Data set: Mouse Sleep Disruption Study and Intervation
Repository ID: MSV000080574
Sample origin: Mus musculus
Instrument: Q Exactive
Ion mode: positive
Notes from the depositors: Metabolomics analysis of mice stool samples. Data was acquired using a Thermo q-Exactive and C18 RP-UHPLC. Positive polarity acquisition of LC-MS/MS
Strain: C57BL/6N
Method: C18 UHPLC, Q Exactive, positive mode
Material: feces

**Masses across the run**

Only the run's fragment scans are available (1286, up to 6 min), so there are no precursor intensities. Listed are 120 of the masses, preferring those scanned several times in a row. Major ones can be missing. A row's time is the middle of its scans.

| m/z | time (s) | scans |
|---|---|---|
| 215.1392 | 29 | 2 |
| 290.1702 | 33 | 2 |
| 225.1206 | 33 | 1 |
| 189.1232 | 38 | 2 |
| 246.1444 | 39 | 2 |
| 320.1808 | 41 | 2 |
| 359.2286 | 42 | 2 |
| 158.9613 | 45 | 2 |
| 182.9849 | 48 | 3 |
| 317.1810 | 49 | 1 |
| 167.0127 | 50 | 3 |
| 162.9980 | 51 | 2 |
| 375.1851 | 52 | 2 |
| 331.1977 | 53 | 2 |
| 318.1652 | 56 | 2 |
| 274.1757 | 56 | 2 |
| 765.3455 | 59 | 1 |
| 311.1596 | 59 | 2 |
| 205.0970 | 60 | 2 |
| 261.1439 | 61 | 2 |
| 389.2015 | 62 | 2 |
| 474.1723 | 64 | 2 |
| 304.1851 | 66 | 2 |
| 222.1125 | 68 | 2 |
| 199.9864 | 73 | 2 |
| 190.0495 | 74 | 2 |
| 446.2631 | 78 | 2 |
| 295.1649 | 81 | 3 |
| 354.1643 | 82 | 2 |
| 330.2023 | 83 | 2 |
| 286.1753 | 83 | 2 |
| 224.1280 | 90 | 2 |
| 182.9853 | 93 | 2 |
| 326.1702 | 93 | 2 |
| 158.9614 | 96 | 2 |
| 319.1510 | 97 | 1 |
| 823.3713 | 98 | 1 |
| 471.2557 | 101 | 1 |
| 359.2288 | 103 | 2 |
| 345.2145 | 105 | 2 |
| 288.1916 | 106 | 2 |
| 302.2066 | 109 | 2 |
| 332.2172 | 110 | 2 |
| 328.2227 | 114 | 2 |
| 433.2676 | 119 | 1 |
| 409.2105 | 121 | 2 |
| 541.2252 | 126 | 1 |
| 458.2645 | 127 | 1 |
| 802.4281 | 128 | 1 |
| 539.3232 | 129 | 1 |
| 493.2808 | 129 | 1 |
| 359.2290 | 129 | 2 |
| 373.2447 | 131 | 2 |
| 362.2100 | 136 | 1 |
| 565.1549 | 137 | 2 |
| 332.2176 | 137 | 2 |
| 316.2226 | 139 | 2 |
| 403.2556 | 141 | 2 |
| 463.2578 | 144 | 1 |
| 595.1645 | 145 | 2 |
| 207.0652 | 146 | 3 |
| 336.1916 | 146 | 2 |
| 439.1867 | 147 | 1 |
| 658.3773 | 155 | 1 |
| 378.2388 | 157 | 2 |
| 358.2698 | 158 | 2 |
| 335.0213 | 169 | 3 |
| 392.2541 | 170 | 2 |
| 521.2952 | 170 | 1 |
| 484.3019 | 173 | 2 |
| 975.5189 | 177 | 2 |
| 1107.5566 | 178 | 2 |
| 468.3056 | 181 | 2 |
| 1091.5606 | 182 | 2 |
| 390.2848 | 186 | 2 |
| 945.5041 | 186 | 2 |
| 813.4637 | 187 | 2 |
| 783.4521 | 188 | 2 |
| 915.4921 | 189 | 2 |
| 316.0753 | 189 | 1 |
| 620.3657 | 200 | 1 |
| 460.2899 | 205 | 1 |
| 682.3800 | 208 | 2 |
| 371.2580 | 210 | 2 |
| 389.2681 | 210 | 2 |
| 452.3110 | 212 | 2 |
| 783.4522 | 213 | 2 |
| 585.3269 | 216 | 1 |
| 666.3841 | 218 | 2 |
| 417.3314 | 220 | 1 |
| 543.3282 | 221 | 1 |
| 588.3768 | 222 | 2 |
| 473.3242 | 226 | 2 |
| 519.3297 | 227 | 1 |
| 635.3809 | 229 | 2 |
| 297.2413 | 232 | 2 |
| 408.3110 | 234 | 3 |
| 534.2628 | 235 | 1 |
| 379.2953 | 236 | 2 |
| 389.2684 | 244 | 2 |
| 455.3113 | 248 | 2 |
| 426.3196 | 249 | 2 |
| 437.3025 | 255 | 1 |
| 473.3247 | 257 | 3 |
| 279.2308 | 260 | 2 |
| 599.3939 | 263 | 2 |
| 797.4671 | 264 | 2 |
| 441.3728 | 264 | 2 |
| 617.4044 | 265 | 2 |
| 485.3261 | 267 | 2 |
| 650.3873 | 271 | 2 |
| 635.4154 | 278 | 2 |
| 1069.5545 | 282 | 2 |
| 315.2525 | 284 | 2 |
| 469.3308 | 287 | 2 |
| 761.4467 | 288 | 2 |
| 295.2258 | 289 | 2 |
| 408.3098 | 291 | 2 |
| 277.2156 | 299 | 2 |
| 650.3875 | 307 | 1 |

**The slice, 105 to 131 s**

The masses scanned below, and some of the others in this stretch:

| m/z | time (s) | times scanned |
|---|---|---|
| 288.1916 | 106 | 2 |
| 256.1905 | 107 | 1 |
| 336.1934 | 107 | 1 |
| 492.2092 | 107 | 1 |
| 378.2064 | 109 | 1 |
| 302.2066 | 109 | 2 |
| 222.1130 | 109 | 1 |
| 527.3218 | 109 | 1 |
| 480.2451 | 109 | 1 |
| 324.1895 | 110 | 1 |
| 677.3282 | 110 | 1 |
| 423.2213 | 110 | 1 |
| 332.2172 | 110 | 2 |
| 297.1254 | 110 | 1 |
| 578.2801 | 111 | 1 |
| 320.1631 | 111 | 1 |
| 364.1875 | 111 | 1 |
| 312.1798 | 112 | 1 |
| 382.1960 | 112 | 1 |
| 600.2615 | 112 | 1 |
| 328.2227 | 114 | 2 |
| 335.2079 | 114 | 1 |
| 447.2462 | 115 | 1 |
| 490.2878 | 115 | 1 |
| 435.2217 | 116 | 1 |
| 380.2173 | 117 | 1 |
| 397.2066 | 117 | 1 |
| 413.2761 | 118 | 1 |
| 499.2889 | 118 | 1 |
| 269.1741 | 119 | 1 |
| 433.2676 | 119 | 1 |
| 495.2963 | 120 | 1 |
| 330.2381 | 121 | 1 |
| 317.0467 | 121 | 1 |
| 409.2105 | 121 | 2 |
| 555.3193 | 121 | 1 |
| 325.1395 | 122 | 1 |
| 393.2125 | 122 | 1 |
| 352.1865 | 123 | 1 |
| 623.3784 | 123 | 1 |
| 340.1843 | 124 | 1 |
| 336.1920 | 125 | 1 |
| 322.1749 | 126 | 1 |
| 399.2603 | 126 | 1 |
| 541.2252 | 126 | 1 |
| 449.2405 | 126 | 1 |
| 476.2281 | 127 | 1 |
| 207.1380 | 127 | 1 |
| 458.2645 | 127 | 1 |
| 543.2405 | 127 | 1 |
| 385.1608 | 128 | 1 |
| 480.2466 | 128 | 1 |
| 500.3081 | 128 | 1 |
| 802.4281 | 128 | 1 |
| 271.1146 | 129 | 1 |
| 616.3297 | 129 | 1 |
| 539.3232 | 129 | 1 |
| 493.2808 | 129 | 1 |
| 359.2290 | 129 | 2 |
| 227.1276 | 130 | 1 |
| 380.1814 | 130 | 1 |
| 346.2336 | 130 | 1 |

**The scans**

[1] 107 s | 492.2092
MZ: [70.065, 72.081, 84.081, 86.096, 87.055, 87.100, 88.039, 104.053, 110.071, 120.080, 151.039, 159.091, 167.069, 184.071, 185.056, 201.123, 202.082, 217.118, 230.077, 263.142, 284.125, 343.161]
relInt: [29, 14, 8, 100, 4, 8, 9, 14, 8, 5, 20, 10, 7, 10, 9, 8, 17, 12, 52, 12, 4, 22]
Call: C19H34N5O8S+; most likely C19H33N5O8S as [M+H]+. No structure assigned. Class: Polypeptides.
Possible structures for C19H33N5O8S [M+H]+ (probability):
CCC(C)C(NC(=O)C(CC(=O)O)NC(=O)C(N)CC(N)=O)C(=O)NC(CCSC)C(=O)O (in silico) 0.08
CCC(C)C(NC(=O)C(CC(N)=O)NC(=O)C(N)CC(=O)O)C(=O)NC(CCSC)C(=O)O (in silico) 0.03
other 0.89
Peak assignments:
343.161: C14H23N4O6+
284.125: C12H18N3O5+
230.077: C8H12N3O5+
217.118: C9H17N2O4+
202.082: C7H12N3O4+
201.123: C9H17N2O3+
185.056: C7H9N2O4+
184.071: C7H10N3O3+
159.091: C10H11N2+
151.039: C8H7O3+
120.080: C8H10N+
110.071: C5H8N3+
104.053: C4H10NS+
88.039: C3H6NO2+
87.055: C3H7N2O+
86.096: C5H12N+
84.081: C5H10N+
72.081: C4H10N+
70.065: C4H8N+

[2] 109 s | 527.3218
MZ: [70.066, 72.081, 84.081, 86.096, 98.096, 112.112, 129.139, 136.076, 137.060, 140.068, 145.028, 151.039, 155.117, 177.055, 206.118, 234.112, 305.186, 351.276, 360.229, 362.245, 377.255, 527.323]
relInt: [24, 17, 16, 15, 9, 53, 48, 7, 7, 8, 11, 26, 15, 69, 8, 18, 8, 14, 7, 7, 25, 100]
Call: C29H43N4O5+; most likely C29H42N4O5 as [M+H]+. No structure assigned.
Peak assignments:
527.323: C29H43N4O5+ (precursor)
377.255: C20H33N4O3+
362.245: C20H32N3O3+
360.229: C20H30N3O3+
351.276: C19H35N4O2+
305.186: C17H25N2O3+
234.112: C13H16NO3+
206.118: C12H16NO2+
177.055: C10H9O3+
155.117: C8H15N2O+
151.039: C8H7O3+
145.028: C9H5O2+
140.068: C5H8N4O+•
137.060: C8H9O2+
136.076: C8H10NO+
129.139: C7H17N2+
112.112: C7H14N+
98.096: C6H12N+
86.096: C5H12N+
84.081: C5H10N+
72.081: C4H10N+
70.066: C4H8N+

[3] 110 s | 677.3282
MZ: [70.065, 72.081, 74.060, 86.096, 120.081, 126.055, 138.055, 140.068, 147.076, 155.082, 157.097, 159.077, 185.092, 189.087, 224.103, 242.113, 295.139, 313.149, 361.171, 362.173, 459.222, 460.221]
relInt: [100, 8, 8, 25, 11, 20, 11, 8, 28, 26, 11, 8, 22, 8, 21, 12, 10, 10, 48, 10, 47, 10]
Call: By mass alone: 147.076 C5H11N2O3+, 138.055 C7H8NO2+, 120.081 C8H10N+, 86.096 C5H12N+, 74.060 C3H8NO+, 72.081 C4H10N+, 70.065 C4H8N+. Possible markers: 86.096 (leucine or isoleucine immonium), 70.065 (proline immonium). No formula scored well. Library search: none.

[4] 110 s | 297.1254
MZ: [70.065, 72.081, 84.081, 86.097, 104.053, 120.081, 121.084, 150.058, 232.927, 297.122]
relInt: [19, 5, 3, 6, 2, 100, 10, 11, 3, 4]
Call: C14H20N2O3S, seen as [M+H]+. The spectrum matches H-Phe-Met-OH, CSCCC(NC(=O)C(N)Cc1ccccc1)C(=O)O (MSI level 2).
Peak assignments:
150.058: C5H12NO2S+ (*NC(CCSC)C(=O)O)
120.081: C8H10N+ phenylalanine immonium
104.053: C4H10NS+
86.097: C5H12N+
84.081: C5H10N+
72.081: C4H10N+
70.065: C4H8N+

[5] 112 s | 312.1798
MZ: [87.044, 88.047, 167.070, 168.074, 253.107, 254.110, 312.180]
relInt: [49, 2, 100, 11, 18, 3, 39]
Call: C16H26NO5+; most likely C16H26NO5 as [M]+. No structure assigned.
Peak assignments:
312.180: C16H26NO5+ (precursor)
253.107: C13H17O5+
167.070: C9H11O3+
87.044: C4H7O2+

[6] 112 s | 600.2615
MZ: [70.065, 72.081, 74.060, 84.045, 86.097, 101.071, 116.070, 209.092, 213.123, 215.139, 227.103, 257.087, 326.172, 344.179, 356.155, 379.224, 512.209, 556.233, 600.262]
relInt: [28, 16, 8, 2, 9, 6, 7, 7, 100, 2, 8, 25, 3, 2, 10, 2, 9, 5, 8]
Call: Ion formula probably C24H38N7O11+. This spectrum alone may not be enough to confirm it.
Peak assignments:
600.262: C24H38N7O11+ (precursor)
556.233: C22H34N7O10+
512.209: C20H30N7O9+
213.123: C10H17N2O3+
209.092: C10H13N2O3+
116.070: C5H10NO2+
101.071: C4H9N2O+
86.097: C5H12N+
74.060: C3H8NO+
72.081: C4H10N+
70.065: C4H8N+

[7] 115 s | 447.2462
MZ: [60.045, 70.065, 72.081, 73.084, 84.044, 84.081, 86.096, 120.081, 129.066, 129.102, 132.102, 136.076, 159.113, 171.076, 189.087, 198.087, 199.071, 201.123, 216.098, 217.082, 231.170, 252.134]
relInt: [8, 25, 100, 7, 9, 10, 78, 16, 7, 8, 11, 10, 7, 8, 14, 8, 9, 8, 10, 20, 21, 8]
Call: C19H35N4O8+; most likely C19H34N4O8 as [M+H]+. No structure assigned.
Peak assignments:
252.134: C12H18N3O3+
231.170: C11H23N2O3+
217.082: C8H13N2O5+
216.098: C8H14N3O4+
201.123: C9H17N2O3+
199.071: C8H11N2O4+
198.087: C8H12N3O3+
189.087: C7H13N2O4+
171.076: C7H11N2O3+
159.113: C7H15N2O2+
136.076: C8H10NO+
132.102: C6H14NO2+
129.102: C6H13N2O+
129.066: C5H9N2O2+
120.081: C8H10N+
86.096: C5H12N+
84.081: C5H10N+
84.044: C4H6NO+
72.081: C4H10N+
70.065: C4H8N+
60.045: C2H6NO+

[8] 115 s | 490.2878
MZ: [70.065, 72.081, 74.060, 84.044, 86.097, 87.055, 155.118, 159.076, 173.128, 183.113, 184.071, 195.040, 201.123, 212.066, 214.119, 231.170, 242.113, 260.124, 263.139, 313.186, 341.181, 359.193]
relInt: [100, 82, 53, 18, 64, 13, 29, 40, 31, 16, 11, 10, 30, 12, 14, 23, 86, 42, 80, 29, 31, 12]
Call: By mass alone: 159.076 C6H11N2O3+, 87.055 C3H7N2O+, 86.097 C5H12N+, 84.044 C4H6NO+, 74.060 C3H8NO+, 72.081 C4H10N+, 70.065 C4H8N+. Possible markers: 84.044 (glutamate or glutamine fragment), 70.065 (proline immonium). Ranked ion formulas (unconfirmed): C21H40N5O8+, score 0.11. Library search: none.

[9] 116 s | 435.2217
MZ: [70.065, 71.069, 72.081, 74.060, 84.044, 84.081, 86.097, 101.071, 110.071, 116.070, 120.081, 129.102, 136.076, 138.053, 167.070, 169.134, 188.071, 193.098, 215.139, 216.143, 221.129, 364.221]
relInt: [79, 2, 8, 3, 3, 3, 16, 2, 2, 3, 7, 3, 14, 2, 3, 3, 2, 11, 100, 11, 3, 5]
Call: C21H31N4O6+; most likely C21H30N4O6 as [M+H]+. No structure assigned.
Possible structures for C21H30N4O6 [M+H]+ (probability):
CC(C)C(NC(=O)C1CCCN1C(=O)C(Cc1ccc(O)cc1)NC(=O)CN)C(=O)O (in silico) 0.21
other 0.79
Peak assignments:
364.221: C19H30N3O4+
215.139: C10H19N2O3+
193.098: C10H13N2O2+
136.076: C8H10NO+
120.081: C8H10N+
86.097: C5H12N+
72.081: C4H10N+
70.065: C4H8N+

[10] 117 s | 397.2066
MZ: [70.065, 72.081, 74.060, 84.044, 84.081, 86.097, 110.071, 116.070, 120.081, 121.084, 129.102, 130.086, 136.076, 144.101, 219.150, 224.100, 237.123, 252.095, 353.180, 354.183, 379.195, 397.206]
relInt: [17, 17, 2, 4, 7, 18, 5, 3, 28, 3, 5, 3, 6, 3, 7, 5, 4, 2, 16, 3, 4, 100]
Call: Ion formula probably C16H30N4NaO6+.
Peak assignments:
397.206: C16H30N4NaO6+ (precursor)
379.195: C16H28N4NaO5+
252.095: C9H15N3NaO4+
224.100: C8H15N3NaO3+
219.150: C13H19N2O+
144.101: C7H14NO2+
136.076: C8H10NO+
130.086: C6H12NO2+
129.102: C6H13N2O+
120.081: C8H10N+
116.070: C5H10NO2+
110.071: C5H8N3+
86.097: C5H12N+
84.081: C5H10N+
84.044: C4H6NO+
74.060: C3H8NO+
72.081: C4H10N+
70.065: C4H8N+

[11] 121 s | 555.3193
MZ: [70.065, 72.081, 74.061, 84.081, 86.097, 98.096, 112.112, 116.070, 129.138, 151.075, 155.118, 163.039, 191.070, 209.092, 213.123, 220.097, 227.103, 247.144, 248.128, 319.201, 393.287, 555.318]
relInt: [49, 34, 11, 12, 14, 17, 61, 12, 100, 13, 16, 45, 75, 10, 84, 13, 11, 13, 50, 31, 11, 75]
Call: Ion formula probably C30H43N4O6+.
Possible structures for C30H42N4O6 [M+H]+ (probability):
COc1ccc(C=CC(=O)N(CCCN)CCCCN(CCCN)C(=O)C=Cc2ccc(O)c(O)c2)cc1OC (in silico) 0.07
COc1ccc(C=CC(=O)NCCCNCCCCNCCCNC(=O)C=Cc2ccc(O)c(O)c2)cc1OC (in silico) 0.03
other 0.90
Peak assignments:
555.318: C30H43N4O6+ (precursor)
393.287: C21H37N4O3+
319.201: C18H27N2O3+
248.128: C14H18NO3+
247.144: C14H19N2O2+
227.103: C10H15N2O4+
220.097: C12H14NO3+
213.123: C10H17N2O3+
209.092: C10H13N2O3+
191.070: C11H11O3+
163.039: C9H7O3+
155.118: C8H15N2O+
151.075: C9H11O2+
129.138: C7H17N2+
116.070: C5H10NO2+
112.112: C7H14N+
98.096: C6H12N+
86.097: C5H12N+
84.081: C5H10N+
74.061: C3H8NO+
72.081: C4H10N+
70.065: C4H8N+

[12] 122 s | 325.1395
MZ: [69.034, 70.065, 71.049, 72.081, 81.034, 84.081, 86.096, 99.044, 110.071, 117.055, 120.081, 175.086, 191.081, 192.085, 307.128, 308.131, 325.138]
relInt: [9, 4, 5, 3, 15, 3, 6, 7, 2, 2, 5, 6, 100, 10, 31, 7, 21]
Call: Likely Quinoxalinedione + 2Methyl +, Cc1cc2[nH]c(=O)c(=O)n(CC(O)C(O)C(O)CO)c2cc1C (C15H20N2O6, [M+H]+).
Possible structures for C15H20N2O6 [M+H]+ (probability):
Quinoxalinedione + 2Methyl +, Cc1cc2[nH]c(=O)c(=O)n(CC(O)C(O)C(O)CO)c2cc1C 0.83
other 0.17
Peak assignments:
325.138: C15H21N2O6+ (precursor)
307.128: C15H19N2O5+
191.081: C10H11N2O2+ (*n1c(=O)c(=O)[nH]c2cc(C)c(C)cc21)
175.086: C10H11N2O+
120.081: C8H10N+
99.044: C5H7O2+
86.096: C5H12N+
81.034: C5H5O+
71.049: C4H7O+
69.034: C4H5O+

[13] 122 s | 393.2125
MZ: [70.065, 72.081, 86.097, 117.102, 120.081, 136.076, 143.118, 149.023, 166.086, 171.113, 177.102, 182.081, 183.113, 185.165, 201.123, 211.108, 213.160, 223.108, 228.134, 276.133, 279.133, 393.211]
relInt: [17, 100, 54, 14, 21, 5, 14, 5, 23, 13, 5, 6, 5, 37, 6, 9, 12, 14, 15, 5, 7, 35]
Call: [M+H]+ of C19H28N4O5; probably Val-Gln-Phe, CC(C)C(N)C(=O)NC(CCC(N)=O)C(=O)NC(Cc1ccccc1)C(=O)O or a near isomer.
Peak assignments:
393.211: C19H29N4O5+ (precursor)
279.133: C14H19N2O4+
276.133: C14H18N3O3+
228.134: C10H18N3O3+
223.108: C11H15N2O3+
213.160: C11H21N2O2+
211.108: C10H15N2O3+
201.123: C9H17N2O3+
185.165: C10H21N2O+
183.113: C9H15N2O2+
182.081: C9H12NO3+
177.102: C10H13N2O+
171.113: C8H15N2O2+
166.086: C9H12NO2+
149.023: C8H5O3+
143.118: C7H15N2O+
136.076: C8H10NO+
120.081: C8H10N+
117.102: C5H13N2O+
86.097: C5H12N+
72.081: C4H10N+
70.065: C4H8N+

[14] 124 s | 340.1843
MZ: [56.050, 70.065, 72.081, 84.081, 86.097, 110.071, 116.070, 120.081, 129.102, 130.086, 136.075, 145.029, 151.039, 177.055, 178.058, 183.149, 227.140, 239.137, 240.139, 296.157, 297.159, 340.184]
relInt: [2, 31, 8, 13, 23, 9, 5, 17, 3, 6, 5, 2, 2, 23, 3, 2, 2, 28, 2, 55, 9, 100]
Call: Ion formula probably C16H26N3O5+. Another ion of the same compound would help confirm this.
Peak assignments:
340.184: C16H26N3O5+ (precursor)
183.149: C10H19N2O+
177.055: C10H9O3+
151.039: C8H7O3+
136.075: C8H10NO+
130.086: C6H12NO2+
129.102: C6H13N2O+
120.081: C8H10N+
116.070: C5H10NO2+
110.071: C5H8N3+
86.097: C5H12N+
84.081: C5H10N+
72.081: C4H10N+
70.065: C4H8N+

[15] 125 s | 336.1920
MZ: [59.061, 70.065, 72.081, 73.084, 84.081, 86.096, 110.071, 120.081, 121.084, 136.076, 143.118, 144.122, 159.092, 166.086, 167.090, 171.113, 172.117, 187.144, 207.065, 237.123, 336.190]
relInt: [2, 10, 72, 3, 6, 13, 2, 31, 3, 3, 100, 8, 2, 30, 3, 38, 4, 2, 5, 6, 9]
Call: Tentatively Ala-Val-Phe, CC(N)C(=O)NC(C(=O)NC(Cc1ccccc1)C(=O)O)C(C)C or a related isomer (C17H25N3O4, [M+H]+).
Possible structures for C17H25N3O4 [M+H]+ (probability):
Ala-Val-Phe, CC(N)C(=O)NC(C(=O)NC(Cc1ccccc1)C(=O)O)C(C)C 0.25
Val-Ala-Phe, CC(NC(=O)C(N)C(C)C)C(=O)NC(Cc1ccccc1)C(=O)O 0.07
other 0.68
Peak assignments:
336.190: C17H26N3O4+ (precursor)
237.123: C12H17N2O3+
207.065: C11H11O4+
171.113: C8H15N2O2+
166.086: C9H12NO2+
143.118: C7H15N2O+
120.081: C8H10N+
86.096: C5H12N+
84.081: C5H10N+
72.081: C4H10N+
70.065: C4H8N+

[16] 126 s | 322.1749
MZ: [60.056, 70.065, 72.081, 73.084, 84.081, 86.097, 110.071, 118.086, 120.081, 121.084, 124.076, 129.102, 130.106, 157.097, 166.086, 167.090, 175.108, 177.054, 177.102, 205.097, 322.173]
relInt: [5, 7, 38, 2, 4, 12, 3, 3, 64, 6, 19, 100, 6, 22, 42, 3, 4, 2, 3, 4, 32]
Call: Tentatively Val-Gly-Phe, CC(C)C(N)C(=O)NCC(=O)NC(Cc1ccccc1)C(=O)O or a related isomer (C16H23N3O4, [M+H]+).
Peak assignments:
322.173: C16H24N3O4+ (precursor)
166.086: C9H12NO2+
157.097: C7H13N2O2+
129.102: C6H13N2O+
124.076: C7H10NO+
120.081: C8H10N+
86.097: C5H12N+
72.081: C4H10N+
70.065: C4H8N+

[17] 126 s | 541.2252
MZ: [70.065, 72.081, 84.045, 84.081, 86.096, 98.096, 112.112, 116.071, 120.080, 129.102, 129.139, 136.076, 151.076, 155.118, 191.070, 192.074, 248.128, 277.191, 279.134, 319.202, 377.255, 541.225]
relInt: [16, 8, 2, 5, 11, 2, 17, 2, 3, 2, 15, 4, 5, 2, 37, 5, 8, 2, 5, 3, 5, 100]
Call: By mass alone: 129.139 C7H17N2+, 120.080 C8H10N+, 112.112 C7H14N+, 98.096 C6H12N+, 86.096 C5H12N+, 84.081 C5H10N+, 72.081 C4H10N+, 70.065 C4H8N+. Possible markers: 86.096 (leucine or isoleucine immonium), 70.065 (proline immonium). No formula scored well. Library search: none.

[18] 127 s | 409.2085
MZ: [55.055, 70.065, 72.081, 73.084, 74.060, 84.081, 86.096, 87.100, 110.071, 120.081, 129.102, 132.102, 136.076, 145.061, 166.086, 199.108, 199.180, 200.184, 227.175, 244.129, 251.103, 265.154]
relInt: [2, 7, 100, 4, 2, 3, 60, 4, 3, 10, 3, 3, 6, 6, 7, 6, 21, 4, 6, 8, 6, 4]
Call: Ion formula probably C19H29N4O6+. This scan alone may not settle the call.
Peak assignments:
251.103: C12H15N2O4+
244.129: C10H18N3O4+
227.175: C12H23N2O2+
199.180: C11H23N2O+
199.108: C9H15N2O3+
166.086: C9H12NO2+
145.061: C5H9N2O3+
136.076: C8H10NO+
120.081: C8H10N+
86.096: C5H12N+
72.081: C4H10N+
70.065: C4H8N+

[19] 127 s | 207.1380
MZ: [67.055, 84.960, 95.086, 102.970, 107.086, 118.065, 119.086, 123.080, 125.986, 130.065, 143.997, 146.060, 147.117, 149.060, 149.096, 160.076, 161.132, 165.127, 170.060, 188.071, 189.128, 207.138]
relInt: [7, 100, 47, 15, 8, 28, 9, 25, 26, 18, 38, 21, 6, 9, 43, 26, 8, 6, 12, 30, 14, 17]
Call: Composition C13H19O2+; not identified further. This scan alone may not settle the call. Some main peaks are unassigned, so the spectrum may be mixed.

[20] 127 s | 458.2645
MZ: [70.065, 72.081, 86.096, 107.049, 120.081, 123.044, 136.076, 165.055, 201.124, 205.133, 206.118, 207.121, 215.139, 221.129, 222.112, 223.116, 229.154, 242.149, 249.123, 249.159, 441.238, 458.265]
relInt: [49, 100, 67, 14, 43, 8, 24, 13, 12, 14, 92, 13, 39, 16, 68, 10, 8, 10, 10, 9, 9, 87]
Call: C25H36N3O5+; most likely C25H35N3O5 as [M+H]+. No structure assigned. This scan alone may not settle the call.
Peak assignments:
458.265: C25H36N3O5+ (precursor)
441.238: C25H33N2O5+
249.159: C14H21N2O2+
249.123: C13H17N2O3+
242.149: C11H20N3O3+
229.154: C11H21N2O3+
222.112: C12H16NO3+
221.129: C12H17N2O2+
215.139: C10H19N2O3+
206.118: C12H16NO2+
205.133: C12H17N2O+
201.124: C9H17N2O3+
165.055: C9H9O3+
136.076: C8H10NO+
123.044: C7H7O2+
120.081: C8H10N+
107.049: C7H7O+
86.096: C5H12N+
72.081: C4H10N+
70.065: C4H8N+

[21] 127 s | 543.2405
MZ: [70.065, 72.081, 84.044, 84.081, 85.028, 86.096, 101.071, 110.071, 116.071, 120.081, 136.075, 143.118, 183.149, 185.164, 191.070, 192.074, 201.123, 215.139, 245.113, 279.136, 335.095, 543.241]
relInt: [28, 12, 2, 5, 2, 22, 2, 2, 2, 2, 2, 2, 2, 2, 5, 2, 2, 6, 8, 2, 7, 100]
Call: By mass alone: 143.118 C7H15N2O+, 120.081 C8H10N+, 116.071 C5H10NO2+, 101.071 C4H9N2O+, 86.096 C5H12N+, 85.028 C4H5O2+, 84.081 C5H10N+, 84.044 C4H6NO+, 72.081 C4H10N+, 70.065 C4H8N+. Possible markers: 86.096 (leucine or isoleucine immonium), 84.081 (lysine or pipecolate immonium), 70.065 (proline immonium). No formula scored well. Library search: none.

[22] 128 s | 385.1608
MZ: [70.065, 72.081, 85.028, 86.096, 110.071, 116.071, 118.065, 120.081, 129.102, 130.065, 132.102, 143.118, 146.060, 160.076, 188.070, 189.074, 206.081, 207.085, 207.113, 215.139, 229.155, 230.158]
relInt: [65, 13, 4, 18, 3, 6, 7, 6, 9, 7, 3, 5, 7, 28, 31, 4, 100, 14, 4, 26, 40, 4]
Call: By mass alone: 130.065 C9H8N+, 120.081 C8H10N+, 118.065 C8H8N+, 116.071 C5H10NO2+, 86.096 C5H12N+, 72.081 C4H10N+, 70.065 C4H8N+. Possible markers: 86.096 (leucine or isoleucine immonium), 70.065 (proline immonium). Ranked ion formulas (unconfirmed): C18H29N2O3S2+, score 0.12; C17H25N2O8+, score 0.12. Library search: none.

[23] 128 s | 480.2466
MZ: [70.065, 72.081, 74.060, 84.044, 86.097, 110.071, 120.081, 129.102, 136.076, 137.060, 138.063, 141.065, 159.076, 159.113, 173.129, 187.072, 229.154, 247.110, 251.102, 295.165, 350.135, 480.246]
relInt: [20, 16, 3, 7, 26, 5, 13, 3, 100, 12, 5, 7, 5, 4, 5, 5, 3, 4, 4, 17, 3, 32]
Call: Comes out with scan 20, and the two masses fit one molecule, C25H35N3O5, as [M+H]+ there and [M+Na]+ here. The ion is then C25H35N3NaO5+.
Peak assignments:
480.246: C25H35N3NaO5+ (precursor)
251.102: C12H15N2O4+
173.129: C8H17N2O2+
159.113: C7H15N2O2+
159.076: C6H11N2O3+
141.065: C6H9N2O2+
137.060: C8H9O2+
136.076: C8H10NO+
120.081: C8H10N+
110.071: C5H8N3+
86.097: C5H12N+
84.044: C4H6NO+
72.081: C4H10N+
70.065: C4H8N+

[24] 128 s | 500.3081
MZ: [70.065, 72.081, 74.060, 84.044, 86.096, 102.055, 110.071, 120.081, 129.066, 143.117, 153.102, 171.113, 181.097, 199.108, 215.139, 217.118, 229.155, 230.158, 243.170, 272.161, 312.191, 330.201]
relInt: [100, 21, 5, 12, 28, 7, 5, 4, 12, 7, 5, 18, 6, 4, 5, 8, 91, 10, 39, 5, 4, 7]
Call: C23H42N5O7+; most likely C23H41N5O7 as [M+H]+. No structure assigned.
Peak assignments:
330.201: C15H28N3O5+
312.191: C15H26N3O4+
272.161: C12H22N3O4+
243.170: C12H23N2O3+
229.155: C11H21N2O3+
217.118: C9H17N2O4+
215.139: C10H19N2O3+
199.108: C9H15N2O3+
181.097: C9H13N2O2+
171.113: C8H15N2O2+
153.102: C8H13N2O+
143.117: C7H15N2O+
129.066: C5H9N2O2+
120.081: C8H10N+
110.071: C5H8N3+
102.055: C4H8NO2+
86.096: C5H12N+
84.044: C4H6NO+
74.060: C3H8NO+
72.081: C4H10N+
70.065: C4H8N+

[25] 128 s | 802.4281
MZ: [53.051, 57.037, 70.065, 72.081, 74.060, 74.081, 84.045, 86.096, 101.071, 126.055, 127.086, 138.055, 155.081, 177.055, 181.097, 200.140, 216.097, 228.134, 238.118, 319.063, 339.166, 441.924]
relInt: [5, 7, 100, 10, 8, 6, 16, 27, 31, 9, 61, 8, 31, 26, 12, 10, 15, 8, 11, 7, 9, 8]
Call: By mass alone: 101.071 C4H9N2O+, 86.096 C5H12N+, 84.045 C4H6NO+, 74.060 C3H8NO+, 72.081 C4H10N+, 70.065 C4H8N+. Possible markers: 86.096 (leucine or isoleucine immonium), 84.045 (glutamate or glutamine fragment), 70.065 (proline immonium). No formula scored well. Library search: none.

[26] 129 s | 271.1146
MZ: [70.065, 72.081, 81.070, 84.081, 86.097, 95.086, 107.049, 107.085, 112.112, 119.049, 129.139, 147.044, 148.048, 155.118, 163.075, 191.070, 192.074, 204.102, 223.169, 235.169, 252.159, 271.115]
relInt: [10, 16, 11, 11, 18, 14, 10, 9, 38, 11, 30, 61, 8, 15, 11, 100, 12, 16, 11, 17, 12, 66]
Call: By mass alone: 112.112 C7H14N+, 107.085 C8H11+, 95.086 C7H11+, 81.070 C6H9+, 70.065 C4H8N+. No formula scored well. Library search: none.

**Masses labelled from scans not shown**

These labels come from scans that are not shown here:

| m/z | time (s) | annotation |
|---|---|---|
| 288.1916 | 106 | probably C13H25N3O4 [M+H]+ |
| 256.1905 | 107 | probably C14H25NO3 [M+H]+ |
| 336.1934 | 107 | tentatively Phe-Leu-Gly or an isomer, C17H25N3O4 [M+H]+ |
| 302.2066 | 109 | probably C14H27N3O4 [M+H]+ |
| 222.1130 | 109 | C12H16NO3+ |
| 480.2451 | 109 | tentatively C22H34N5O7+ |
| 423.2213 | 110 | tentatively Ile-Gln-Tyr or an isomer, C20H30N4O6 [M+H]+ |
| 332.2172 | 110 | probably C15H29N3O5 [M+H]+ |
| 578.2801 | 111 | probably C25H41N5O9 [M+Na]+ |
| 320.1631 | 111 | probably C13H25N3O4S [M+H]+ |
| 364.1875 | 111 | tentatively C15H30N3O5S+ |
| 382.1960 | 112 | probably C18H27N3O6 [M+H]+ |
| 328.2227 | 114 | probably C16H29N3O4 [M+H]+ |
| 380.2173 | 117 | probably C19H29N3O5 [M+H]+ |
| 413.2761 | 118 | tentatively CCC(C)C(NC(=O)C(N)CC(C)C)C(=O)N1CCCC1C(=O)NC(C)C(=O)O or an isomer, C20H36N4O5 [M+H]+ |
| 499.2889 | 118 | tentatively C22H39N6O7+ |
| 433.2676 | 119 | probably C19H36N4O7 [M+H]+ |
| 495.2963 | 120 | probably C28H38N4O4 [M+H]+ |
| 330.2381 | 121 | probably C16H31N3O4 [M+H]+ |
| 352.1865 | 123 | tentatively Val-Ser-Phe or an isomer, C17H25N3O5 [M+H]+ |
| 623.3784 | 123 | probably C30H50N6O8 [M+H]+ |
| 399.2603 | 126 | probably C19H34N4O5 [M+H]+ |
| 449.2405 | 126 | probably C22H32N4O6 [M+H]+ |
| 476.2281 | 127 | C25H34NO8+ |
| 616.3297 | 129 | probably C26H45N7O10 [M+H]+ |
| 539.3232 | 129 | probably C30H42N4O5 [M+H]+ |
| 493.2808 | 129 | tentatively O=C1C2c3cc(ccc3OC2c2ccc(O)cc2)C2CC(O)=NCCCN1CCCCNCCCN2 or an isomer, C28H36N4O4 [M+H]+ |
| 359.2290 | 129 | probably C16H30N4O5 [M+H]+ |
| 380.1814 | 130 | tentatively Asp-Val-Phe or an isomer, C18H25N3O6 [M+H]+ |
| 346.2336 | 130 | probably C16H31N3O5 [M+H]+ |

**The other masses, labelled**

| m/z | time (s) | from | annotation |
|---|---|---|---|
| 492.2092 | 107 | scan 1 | probably C19H33N5O8S [M+H]+ |
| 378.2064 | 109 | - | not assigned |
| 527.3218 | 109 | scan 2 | probably C29H42N4O5 [M+H]+ |
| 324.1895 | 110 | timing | probably [M+Na]+ of the molecule that gives 302.2066 (C14H27N3O4) |
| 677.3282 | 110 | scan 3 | not assigned |
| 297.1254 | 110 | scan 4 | putatively H-Phe-Met-OH, C14H20N2O3S [M+H]+ |
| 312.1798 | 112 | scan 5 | probably C16H26NO5 [M]+ |
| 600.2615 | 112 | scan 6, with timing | tentatively C24H38N7O11+, though it may just be [M+2Na-H]+ of the molecule that gives 578.2801 (C25H41N5O9) |
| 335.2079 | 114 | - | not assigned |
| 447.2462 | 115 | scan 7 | probably C19H34N4O8 [M+H]+ |
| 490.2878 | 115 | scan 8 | not assigned |
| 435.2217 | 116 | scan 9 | probably C21H30N4O6 [M+H]+ |
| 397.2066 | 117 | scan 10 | tentatively C16H30N4NaO6+ |
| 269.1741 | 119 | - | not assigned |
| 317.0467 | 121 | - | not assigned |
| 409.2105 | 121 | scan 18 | tentatively C19H29N4O6+ |
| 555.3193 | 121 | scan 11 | tentatively C30H43N4O6+ |
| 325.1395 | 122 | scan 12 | likely Quinoxalinedione + 2Methyl +, C15H20N2O6 [M+H]+ |
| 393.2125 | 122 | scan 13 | likely Val-Gln-Phe or an isomer, C19H28N4O5 [M+H]+ |
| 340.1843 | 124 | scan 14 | tentatively C16H26N3O5+ |
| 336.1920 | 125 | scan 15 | tentatively Ala-Val-Phe or an isomer, C17H25N3O4 [M+H]+ |
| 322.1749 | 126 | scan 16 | tentatively Val-Gly-Phe or an isomer, C16H23N3O4 [M+H]+ |
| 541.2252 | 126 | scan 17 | not assigned |
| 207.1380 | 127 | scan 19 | probably C13H19O2+ (the spectrum may be mixed) |
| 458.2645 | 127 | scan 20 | probably C25H35N3O5 [M+H]+ |
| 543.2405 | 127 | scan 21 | not assigned |
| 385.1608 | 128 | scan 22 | not assigned |
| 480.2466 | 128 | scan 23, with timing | probably [M+Na]+ of the molecule that gives 458.2645 (C25H35N3O5) |
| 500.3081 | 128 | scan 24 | probably C23H41N5O7 [M+H]+ |
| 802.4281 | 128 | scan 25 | not assigned |
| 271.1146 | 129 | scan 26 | not assigned |
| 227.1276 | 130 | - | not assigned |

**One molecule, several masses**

- At 109 s, 2 masses probably come from one molecule, C14H27N3O4: 302.2066 [M+H]+ and 324.1895 [M+Na]+.
- At 127 s, 2 masses probably come from one molecule, C25H35N3O5: 458.2645 [M+H]+ and 480.2466 [M+Na]+.